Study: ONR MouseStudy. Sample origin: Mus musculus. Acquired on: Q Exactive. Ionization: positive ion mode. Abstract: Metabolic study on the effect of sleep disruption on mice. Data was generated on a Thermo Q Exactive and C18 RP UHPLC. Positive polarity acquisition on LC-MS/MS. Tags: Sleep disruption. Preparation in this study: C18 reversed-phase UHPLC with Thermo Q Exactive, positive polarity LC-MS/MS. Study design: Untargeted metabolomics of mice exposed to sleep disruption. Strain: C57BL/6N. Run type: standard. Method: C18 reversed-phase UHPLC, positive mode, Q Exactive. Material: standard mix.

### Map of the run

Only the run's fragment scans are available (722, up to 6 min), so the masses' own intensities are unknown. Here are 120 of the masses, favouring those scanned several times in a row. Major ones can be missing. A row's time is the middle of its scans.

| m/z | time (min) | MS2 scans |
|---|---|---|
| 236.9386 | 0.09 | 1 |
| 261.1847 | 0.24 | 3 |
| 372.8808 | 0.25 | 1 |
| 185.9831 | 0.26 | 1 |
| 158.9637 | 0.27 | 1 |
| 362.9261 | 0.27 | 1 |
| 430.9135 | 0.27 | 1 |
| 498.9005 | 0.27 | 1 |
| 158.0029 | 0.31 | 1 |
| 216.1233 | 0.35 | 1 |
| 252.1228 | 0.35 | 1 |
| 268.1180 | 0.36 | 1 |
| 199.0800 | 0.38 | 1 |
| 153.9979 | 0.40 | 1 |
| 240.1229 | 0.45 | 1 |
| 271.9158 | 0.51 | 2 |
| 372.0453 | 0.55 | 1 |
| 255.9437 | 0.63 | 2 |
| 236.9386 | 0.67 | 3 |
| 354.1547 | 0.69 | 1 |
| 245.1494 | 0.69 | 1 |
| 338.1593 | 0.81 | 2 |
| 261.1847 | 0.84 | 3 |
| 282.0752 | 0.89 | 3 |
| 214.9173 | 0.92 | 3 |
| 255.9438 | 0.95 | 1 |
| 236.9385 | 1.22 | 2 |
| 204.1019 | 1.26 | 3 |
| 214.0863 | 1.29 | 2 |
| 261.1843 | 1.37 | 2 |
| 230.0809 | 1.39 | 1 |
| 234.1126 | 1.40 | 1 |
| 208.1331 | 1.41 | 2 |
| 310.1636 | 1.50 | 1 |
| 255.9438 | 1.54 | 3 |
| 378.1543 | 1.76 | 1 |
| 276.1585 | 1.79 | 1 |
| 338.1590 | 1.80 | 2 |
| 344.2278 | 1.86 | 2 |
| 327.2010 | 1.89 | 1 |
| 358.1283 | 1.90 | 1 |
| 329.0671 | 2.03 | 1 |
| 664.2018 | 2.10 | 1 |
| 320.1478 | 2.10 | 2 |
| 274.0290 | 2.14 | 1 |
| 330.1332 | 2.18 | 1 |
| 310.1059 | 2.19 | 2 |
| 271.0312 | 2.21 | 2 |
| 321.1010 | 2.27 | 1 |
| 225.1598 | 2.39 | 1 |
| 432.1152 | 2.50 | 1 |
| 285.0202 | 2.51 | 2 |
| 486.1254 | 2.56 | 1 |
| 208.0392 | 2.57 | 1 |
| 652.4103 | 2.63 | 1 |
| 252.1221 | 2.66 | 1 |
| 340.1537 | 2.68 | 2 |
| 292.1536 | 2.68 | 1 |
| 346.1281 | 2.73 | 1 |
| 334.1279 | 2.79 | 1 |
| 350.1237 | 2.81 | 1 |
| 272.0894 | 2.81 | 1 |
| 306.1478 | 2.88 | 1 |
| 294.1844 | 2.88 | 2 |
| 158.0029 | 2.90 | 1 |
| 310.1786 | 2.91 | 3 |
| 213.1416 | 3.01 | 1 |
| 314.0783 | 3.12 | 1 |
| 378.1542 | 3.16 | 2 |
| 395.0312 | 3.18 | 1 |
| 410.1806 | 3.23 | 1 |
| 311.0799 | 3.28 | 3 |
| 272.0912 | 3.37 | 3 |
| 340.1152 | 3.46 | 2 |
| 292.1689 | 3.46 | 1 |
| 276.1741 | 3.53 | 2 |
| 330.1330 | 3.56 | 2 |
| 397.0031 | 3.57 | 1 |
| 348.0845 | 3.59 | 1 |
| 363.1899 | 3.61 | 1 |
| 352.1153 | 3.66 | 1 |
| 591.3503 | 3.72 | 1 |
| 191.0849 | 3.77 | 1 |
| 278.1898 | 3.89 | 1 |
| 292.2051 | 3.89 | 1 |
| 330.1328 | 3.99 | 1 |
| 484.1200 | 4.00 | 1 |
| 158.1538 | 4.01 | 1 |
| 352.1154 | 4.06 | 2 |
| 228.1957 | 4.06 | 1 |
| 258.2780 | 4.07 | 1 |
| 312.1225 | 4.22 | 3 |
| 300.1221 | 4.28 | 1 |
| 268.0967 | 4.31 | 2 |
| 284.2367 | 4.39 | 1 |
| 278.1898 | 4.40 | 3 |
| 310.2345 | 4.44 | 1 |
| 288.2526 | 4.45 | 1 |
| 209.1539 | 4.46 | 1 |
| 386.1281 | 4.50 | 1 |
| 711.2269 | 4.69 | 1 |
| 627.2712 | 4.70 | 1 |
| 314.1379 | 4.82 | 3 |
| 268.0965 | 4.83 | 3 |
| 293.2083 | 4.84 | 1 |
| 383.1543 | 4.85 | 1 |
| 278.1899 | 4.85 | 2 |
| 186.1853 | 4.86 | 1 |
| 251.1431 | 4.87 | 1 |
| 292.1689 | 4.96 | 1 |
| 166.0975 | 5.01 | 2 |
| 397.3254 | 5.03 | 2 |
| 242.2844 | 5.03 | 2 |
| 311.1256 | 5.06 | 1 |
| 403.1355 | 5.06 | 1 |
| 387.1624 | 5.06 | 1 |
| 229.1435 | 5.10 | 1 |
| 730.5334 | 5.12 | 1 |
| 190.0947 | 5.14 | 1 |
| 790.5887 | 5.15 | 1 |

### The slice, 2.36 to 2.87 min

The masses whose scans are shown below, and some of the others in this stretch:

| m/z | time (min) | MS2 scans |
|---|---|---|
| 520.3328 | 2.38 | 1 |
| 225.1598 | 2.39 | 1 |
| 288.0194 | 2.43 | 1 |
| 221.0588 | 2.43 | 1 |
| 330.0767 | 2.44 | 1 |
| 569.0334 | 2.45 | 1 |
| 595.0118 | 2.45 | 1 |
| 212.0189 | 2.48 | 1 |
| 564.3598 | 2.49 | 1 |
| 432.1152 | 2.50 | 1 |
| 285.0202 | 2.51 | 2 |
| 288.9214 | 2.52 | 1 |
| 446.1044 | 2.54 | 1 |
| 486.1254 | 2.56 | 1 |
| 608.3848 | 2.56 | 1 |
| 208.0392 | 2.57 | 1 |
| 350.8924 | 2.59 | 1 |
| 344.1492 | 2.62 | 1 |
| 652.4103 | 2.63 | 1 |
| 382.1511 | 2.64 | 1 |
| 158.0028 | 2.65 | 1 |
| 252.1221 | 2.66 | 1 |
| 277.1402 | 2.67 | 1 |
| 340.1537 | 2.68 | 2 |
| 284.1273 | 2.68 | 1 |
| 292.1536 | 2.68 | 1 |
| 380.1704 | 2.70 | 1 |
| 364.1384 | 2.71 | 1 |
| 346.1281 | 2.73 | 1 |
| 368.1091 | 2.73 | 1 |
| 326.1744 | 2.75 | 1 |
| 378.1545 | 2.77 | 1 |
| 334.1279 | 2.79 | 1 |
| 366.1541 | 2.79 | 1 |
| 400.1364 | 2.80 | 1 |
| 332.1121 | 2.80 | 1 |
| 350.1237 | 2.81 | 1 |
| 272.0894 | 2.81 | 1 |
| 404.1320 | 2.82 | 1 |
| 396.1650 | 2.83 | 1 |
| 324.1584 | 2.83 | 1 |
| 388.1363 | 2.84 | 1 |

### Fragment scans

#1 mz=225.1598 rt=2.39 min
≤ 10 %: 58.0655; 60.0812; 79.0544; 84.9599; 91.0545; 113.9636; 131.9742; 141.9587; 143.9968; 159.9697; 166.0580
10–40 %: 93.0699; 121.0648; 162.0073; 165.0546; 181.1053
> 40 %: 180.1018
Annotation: Ion C12H21N2O2+, likely [M+H]+ of C12H20N2O2; structure open.
Structure candidates for C12H20N2O2 [M+H]+, most likely first: 2,5-bis[(dimethylamino)methyl]benzene-1,4-diol, CN(C)Cc1cc(O)c(CN(C)C)cc1O, p=11%; something else, p=89%
Peak assignments: m/z 58.0655 C3H8N+; m/z 60.0812 C3H10N+; m/z 79.0544 C6H7+; m/z 93.0699 C7H9+; m/z 121.0648 C8H9O+; m/z 180.1018 C10H14NO2+ (loss of C2H7N)

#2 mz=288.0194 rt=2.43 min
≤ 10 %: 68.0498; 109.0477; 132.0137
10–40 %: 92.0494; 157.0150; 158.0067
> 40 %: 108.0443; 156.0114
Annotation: Tentatively Cc1onc(NS(=O)(=O)c2ccc(N)cc2)c1Cl (C10H10ClN3O3S, [M+H]+).
Structure candidates for C10H10ClN3O3S [M+H]+, most likely first: Cc1onc(NS(=O)(=O)c2ccc(N)cc2)c1Cl, p=67%; something else, p=33%
Peak assignments: m/z 68.0498 C4H6N+; m/z 92.0494 C6H6N+; m/z 108.0443 C6H6NO+; m/z 156.0114 C6H6NO2S+

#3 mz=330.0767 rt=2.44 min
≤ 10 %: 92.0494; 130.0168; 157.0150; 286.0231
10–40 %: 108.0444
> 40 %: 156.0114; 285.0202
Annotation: Precursor loses C2H7N to 285.0202. No confident formula. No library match.

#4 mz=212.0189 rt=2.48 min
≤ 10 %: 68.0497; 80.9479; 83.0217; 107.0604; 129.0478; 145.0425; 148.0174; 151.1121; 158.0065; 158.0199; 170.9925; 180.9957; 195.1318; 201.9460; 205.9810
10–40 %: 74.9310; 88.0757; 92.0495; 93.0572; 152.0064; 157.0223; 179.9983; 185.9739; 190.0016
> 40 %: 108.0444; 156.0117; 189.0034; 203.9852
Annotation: Probably not a sample metabolite as such: iron adduct ion, FeC8H14NS+.

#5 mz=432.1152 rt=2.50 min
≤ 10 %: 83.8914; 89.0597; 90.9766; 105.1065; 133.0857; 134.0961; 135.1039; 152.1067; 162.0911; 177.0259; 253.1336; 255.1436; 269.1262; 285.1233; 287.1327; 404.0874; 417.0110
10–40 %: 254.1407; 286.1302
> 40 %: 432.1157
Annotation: No confident formula. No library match.

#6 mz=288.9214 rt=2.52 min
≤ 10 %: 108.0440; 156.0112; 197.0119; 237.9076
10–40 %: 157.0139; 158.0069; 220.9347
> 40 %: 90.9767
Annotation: Reads as inorganic or metal-containing ion. This scan alone may not settle the call.

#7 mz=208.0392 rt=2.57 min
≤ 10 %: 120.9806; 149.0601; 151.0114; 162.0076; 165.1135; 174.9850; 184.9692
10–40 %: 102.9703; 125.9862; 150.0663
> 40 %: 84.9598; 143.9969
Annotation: Reads as inorganic or metal-containing ion. This scan alone may not settle the call.

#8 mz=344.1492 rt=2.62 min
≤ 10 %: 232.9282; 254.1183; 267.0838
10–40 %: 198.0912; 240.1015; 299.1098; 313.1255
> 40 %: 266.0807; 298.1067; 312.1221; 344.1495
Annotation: Ion C19H22NO5+, likely [M+H]+ of C19H21NO5; structure open.
Peak assignments: m/z 198.0912 C13H12NO+; m/z 240.1015 C15H14NO2+; m/z 254.1183 C16H16NO2+ (loss of C3H6O3); m/z 266.0807 C16H12NO3+; m/z 298.1067 C17H16NO4+ (loss of C2H6O); m/z 312.1221 C18H18NO4+ (loss of CH4O); m/z 344.1495 C19H22NO5+ (precursor)

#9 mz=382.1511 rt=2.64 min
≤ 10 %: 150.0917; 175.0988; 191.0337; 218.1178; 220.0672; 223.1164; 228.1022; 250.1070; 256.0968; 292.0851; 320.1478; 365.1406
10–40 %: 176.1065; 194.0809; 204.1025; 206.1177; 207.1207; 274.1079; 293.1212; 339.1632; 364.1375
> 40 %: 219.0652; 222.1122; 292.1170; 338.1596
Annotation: Ion C18H24NO8+, likely [M+H]+ of C18H23NO8; structure open.
Peak assignments: m/z 150.0917 C9H12NO+; m/z 176.1065 C11H14NO+; m/z 191.0337 C10H7O4+; m/z 194.0809 C10H12NO3+; m/z 204.1025 C12H14NO2+; m/z 206.1177 C12H16NO2+; m/z 218.1178 C13H16NO2+; m/z 219.0652 C12H11O4+; m/z 222.1122 C12H16NO3+; m/z 250.1070 C13H16NO4+; m/z 274.1079 C15H16NO4+; m/z 292.1170 C15H18NO5+ (loss of C3H6O3); m/z 320.1478 C17H22NO5+ (loss of CH2O3); m/z 338.1596 C17H24NO6+ (loss of CO2); m/z 364.1375 C18H22NO7+ (loss of H2O)

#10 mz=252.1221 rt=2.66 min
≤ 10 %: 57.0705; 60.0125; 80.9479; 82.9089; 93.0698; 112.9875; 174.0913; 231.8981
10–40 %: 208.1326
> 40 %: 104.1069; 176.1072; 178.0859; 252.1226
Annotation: The ion is C13H18NO4+.
Peak assignments: m/z 57.0705 C4H9+; m/z 93.0698 C7H9+; m/z 104.1069 C5H14NO+; m/z 112.9875 C4HO4+; m/z 174.0913 C11H12NO+ (loss of C2H6O3); m/z 176.1072 C11H14NO+ (loss of C2H4O3); m/z 178.0859 C10H12NO2+ (loss of C3H6O2); m/z 208.1326 C12H18NO2+ (loss of CO2); m/z 252.1226 C13H18NO4+ (precursor)

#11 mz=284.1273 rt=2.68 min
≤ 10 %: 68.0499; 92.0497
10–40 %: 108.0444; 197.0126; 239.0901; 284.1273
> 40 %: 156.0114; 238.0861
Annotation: Ion C17H18NO3+, likely [M+H]+ of C17H17NO3; structure open.
Peak assignments: m/z 68.0499 C4H6N+; m/z 92.0497 C6H6N+; m/z 108.0444 C6H6NO+; m/z 238.0861 C15H12NO2+ (loss of C2H6O); m/z 284.1273 C17H18NO3+ (precursor)

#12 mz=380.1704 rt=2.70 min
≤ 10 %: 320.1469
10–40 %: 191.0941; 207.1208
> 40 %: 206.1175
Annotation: Ion C19H26NO7+, likely [M+H]+ of C19H25NO7; structure open.
Peak assignments: m/z 191.0941 C11H13NO2+•; m/z 206.1175 C12H16NO2+

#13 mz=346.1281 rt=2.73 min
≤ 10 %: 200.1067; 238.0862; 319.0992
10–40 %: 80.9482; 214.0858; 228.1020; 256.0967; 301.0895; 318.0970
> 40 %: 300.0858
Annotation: Ion C18H20NO6+, likely [M+H]+ of C18H19NO6; structure open. This scan alone may not settle the call.
Peak assignments: m/z 200.1067 C13H14NO+; m/z 214.0858 C13H12NO2+; m/z 228.1020 C14H14NO2+; m/z 256.0967 C15H14NO3+ (loss of C3H6O3); m/z 300.0858 C16H14NO5+ (loss of C2H6O); m/z 318.0970 C16H16NO6+ (loss of C2H4)

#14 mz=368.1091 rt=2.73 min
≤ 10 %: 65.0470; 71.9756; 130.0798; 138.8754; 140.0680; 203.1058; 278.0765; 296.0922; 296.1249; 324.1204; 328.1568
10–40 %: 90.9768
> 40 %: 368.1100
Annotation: Comes out with scan 13, and together they fit one molecule, C18H19NO6, as [M+H]+ there and [M+Na]+ here. The ion is then C18H19NNaO6+.

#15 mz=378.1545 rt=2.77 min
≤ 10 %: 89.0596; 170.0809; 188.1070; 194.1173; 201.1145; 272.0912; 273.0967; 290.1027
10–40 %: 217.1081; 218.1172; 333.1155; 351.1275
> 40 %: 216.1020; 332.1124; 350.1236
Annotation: Best ion formula, uncertain: C19H24NO7+.
Peak assignments: m/z 89.0596 C4H9O2+; m/z 170.0809 C8H12NO3+; m/z 188.1070 C12H14NO+; m/z 194.1173 C11H16NO2+; m/z 216.1020 C13H14NO2+; m/z 218.1172 C13H16NO2+; m/z 272.0912 C15H14NO4+; m/z 273.0967 C12H17O7+; m/z 290.1027 C15H16NO5+ (loss of C4H8O2); m/z 332.1124 C17H18NO6+ (loss of C2H6O); m/z 350.1236 C17H20NO7+ (loss of C2H4)

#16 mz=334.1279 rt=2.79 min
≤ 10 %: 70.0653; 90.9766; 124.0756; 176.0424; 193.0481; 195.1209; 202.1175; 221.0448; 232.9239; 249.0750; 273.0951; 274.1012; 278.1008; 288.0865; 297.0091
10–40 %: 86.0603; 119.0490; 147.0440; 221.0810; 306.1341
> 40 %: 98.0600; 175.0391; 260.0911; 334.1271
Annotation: Ion C17H20NO6+, likely [M+H]+ of C17H19NO6; structure open.
Peak assignments: m/z 70.0653 C4H8N+; m/z 86.0603 C4H8NO+; m/z 98.0600 C5H8NO+; m/z 119.0490 C8H7O+; m/z 124.0756 C7H10NO+; m/z 147.0440 C9H7O2+; m/z 175.0391 C10H7O3+; m/z 221.0448 C11H9O5+; m/z 221.0810 C12H13O4+; m/z 249.0750 C13H13O5+ (loss of C4H7NO); m/z 260.0911 C14H14NO4+ (loss of C3H6O2); m/z 278.1008 C14H16NO5+ (loss of C3H4O); m/z 288.0865 C15H14NO5+ (loss of C2H6O); m/z 306.1341 C16H20NO5+ (loss of CO); m/z 334.1271 C17H20NO6+ (precursor)

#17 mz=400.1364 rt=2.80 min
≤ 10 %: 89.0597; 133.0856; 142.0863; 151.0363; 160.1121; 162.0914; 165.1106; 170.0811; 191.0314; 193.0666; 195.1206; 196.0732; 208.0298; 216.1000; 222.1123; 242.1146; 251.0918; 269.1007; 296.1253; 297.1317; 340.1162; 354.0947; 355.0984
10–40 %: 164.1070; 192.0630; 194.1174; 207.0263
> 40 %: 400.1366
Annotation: Precursor loses C2H6O to 354.0947. Tentative formulas, best first: C19H23NNaO7+ 0.43. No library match.

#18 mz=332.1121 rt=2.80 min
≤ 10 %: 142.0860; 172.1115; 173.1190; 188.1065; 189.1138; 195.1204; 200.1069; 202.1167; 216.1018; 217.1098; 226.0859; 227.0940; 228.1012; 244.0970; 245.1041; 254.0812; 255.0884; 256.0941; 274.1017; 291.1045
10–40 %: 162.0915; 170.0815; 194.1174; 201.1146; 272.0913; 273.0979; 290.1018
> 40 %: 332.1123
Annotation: Best ion formula, uncertain: C17H18NO6+.
Peak assignments: m/z 142.0860 C7H12NO2+; m/z 162.0915 C10H12NO+; m/z 170.0815 C8H12NO3+; m/z 172.1115 C12H14N+; m/z 188.1065 C12H14NO+; m/z 200.1069 C13H14NO+; m/z 201.1146 C13H15NO+•; m/z 216.1018 C13H14NO2+; m/z 217.1098 C13H15NO2+•; m/z 226.0859 C14H12NO2+; m/z 227.0940 C14H13NO2+•; m/z 228.1012 C14H14NO2+; m/z 244.0970 C14H14NO3+ (loss of C3H4O3); m/z 245.1041 C14H15NO3+•; m/z 254.0812 C15H12NO3+ (loss of C2H6O3); m/z 255.0884 C15H13NO3+•; m/z 272.0913 C15H14NO4+ (loss of C2H4O2); m/z 273.0979 C15H15NO4+•; m/z 290.1018 C15H16NO5+ (loss of C2H2O); m/z 332.1123 C17H18NO6+ (precursor)

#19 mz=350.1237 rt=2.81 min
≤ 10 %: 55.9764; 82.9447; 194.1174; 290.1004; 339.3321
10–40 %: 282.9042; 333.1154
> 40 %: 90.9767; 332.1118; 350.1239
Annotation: Best ion formula, uncertain: C17H20NO7+. This ion alone may not settle the call.

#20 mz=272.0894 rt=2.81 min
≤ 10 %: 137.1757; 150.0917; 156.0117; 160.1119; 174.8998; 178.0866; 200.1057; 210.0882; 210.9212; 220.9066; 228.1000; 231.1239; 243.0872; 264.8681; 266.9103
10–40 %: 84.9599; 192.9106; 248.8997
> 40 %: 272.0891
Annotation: Reads as inorganic or metal-containing ion.

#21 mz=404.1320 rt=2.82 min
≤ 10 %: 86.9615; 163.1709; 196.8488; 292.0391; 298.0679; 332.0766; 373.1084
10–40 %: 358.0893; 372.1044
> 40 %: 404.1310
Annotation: Precursor loses CH4O to 372.1044, C2H6O to 358.0893. Tentative formulas, best first: C18H23NNaO8+ 0.22. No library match.

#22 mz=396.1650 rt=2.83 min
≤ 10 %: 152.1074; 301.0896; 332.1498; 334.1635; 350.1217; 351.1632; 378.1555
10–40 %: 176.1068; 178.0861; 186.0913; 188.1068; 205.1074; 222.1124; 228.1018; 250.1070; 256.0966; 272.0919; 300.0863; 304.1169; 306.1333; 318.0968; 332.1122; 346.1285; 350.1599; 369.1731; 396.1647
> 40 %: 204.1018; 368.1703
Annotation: Ion C19H26NO8+, likely [M+H]+ of C19H25NO8; structure open.
Peak assignments: m/z 152.1074 C9H14NO+; m/z 176.1068 C11H14NO+; m/z 178.0861 C10H12NO2+; m/z 186.0913 C12H12NO+; m/z 188.1068 C12H14NO+; m/z 204.1018 C12H14NO2+; m/z 222.1124 C12H16NO3+; m/z 228.1018 C14H14NO2+; m/z 250.1070 C13H16NO4+; m/z 300.0863 C16H14NO5+; m/z 304.1169 C16H18NO5+ (loss of C3H8O3); m/z 306.1333 C16H20NO5+ (loss of C3H6O3); m/z 318.0968 C16H16NO6+; m/z 332.1122 C17H18NO6+; m/z 332.1498 C18H22NO5+ (loss of CH2O2 + H2O); m/z 334.1635 C18H24NO5+ (loss of CH2O3); m/z 346.1285 C18H20NO6+; m/z 350.1217 C17H20NO7+ (loss of C2H6O); m/z 350.1599 C18H24NO6+ (loss of CH2O2); m/z 368.1703 C18H26NO7+ (loss of CO); m/z 378.1555 C19H24NO7+ (loss of H2O); m/z 396.1647 C19H26NO8+ (precursor)

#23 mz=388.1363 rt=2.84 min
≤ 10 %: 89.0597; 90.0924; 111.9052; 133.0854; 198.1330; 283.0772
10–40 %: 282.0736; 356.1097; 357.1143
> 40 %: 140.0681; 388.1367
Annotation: Ion C18H23NNaO7+, likely [M+Na]+ of C18H23NO7; structure open. This ion alone may not settle the call.
Peak assignments: m/z 89.0597 C4H9O2+; m/z 133.0854 C6H13O3+; m/z 140.0681 C5H11NNaO2+; m/z 282.0736 C14H13NNaO4+; m/z 356.1097 C17H19NNaO6+ (loss of CH4O); m/z 388.1367 C18H23NNaO7+ (precursor)

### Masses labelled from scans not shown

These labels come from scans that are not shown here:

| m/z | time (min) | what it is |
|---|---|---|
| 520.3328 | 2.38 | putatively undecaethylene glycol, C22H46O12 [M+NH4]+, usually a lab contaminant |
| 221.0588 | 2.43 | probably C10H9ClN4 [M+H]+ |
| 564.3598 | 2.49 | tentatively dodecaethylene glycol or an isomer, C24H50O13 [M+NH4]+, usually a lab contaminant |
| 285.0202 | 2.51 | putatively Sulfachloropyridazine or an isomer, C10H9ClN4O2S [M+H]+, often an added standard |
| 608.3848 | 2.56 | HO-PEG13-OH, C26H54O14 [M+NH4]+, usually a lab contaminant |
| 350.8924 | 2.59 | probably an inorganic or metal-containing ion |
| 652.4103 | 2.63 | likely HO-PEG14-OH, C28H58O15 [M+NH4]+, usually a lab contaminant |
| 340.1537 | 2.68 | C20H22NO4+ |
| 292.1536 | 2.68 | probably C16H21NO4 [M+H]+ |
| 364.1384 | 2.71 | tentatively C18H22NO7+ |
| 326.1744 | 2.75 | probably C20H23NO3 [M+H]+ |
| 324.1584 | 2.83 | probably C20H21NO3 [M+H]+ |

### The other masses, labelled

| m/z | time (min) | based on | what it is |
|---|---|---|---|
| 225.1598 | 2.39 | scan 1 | probably C12H20N2O2 [M+H]+ |
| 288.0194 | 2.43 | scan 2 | tentatively Cc1onc(NS(=O)(=O)c2ccc(N)cc2)c1Cl, C10H10ClN3O3S [M+H]+, often an added standard |
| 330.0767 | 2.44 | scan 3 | not assigned |
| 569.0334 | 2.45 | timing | probably [2M+H]+ of the molecule that gives 285.0202 (putatively Sulfachloropyridazine or an isomer), often an added standard |
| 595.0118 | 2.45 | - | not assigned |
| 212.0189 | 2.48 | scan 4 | probably an iron adduct ion |
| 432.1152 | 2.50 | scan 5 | not assigned |
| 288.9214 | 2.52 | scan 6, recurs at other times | probably an inorganic or metal-containing ion (perhaps background, or a peak's tail) |
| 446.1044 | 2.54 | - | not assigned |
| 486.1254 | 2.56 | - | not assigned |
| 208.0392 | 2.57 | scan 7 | probably an inorganic or metal-containing ion |
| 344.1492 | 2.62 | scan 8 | probably C19H21NO5 [M+H]+ |
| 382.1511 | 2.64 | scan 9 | probably C18H23NO8 [M+H]+ |
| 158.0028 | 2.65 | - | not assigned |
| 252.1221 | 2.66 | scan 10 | C13H18NO4+ |
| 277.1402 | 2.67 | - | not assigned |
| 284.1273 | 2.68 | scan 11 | probably C17H17NO3 [M+H]+ |
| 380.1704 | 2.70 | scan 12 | probably C19H25NO7 [M+H]+ |
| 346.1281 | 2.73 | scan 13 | probably C18H19NO6 [M+H]+ |
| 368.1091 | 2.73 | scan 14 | tentatively C18H19NNaO6+ |
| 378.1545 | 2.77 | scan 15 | tentatively C19H24NO7+ |
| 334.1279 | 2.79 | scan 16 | probably C17H19NO6 [M+H]+ |
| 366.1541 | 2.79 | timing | probably [M+H]+ of the molecule that gives 388.1363 (C18H23NO7) |
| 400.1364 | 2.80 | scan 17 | not assigned |
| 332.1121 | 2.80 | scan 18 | tentatively C17H18NO6+ |
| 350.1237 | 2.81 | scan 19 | tentatively C17H20NO7+ |
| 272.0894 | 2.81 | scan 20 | probably an inorganic or metal-containing ion |
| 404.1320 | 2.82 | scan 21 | not assigned |
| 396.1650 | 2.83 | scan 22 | probably C19H25NO8 [M+H]+ |
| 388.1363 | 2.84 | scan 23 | probably C18H23NO7 [M+Na]+ |

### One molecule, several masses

- At 2.51 min, 2 masses probably come from one molecule, putatively Sulfachloropyridazine or an isomer (C10H9ClN4O2S), often an added standard: 285.0202 [M+H]+ and 569.0334 [2M+H]+.
- At 2.84 min, 2 masses probably come from one molecule, C18H23NO7: 388.1363 [M+Na]+ and 366.1541 [M+H]+.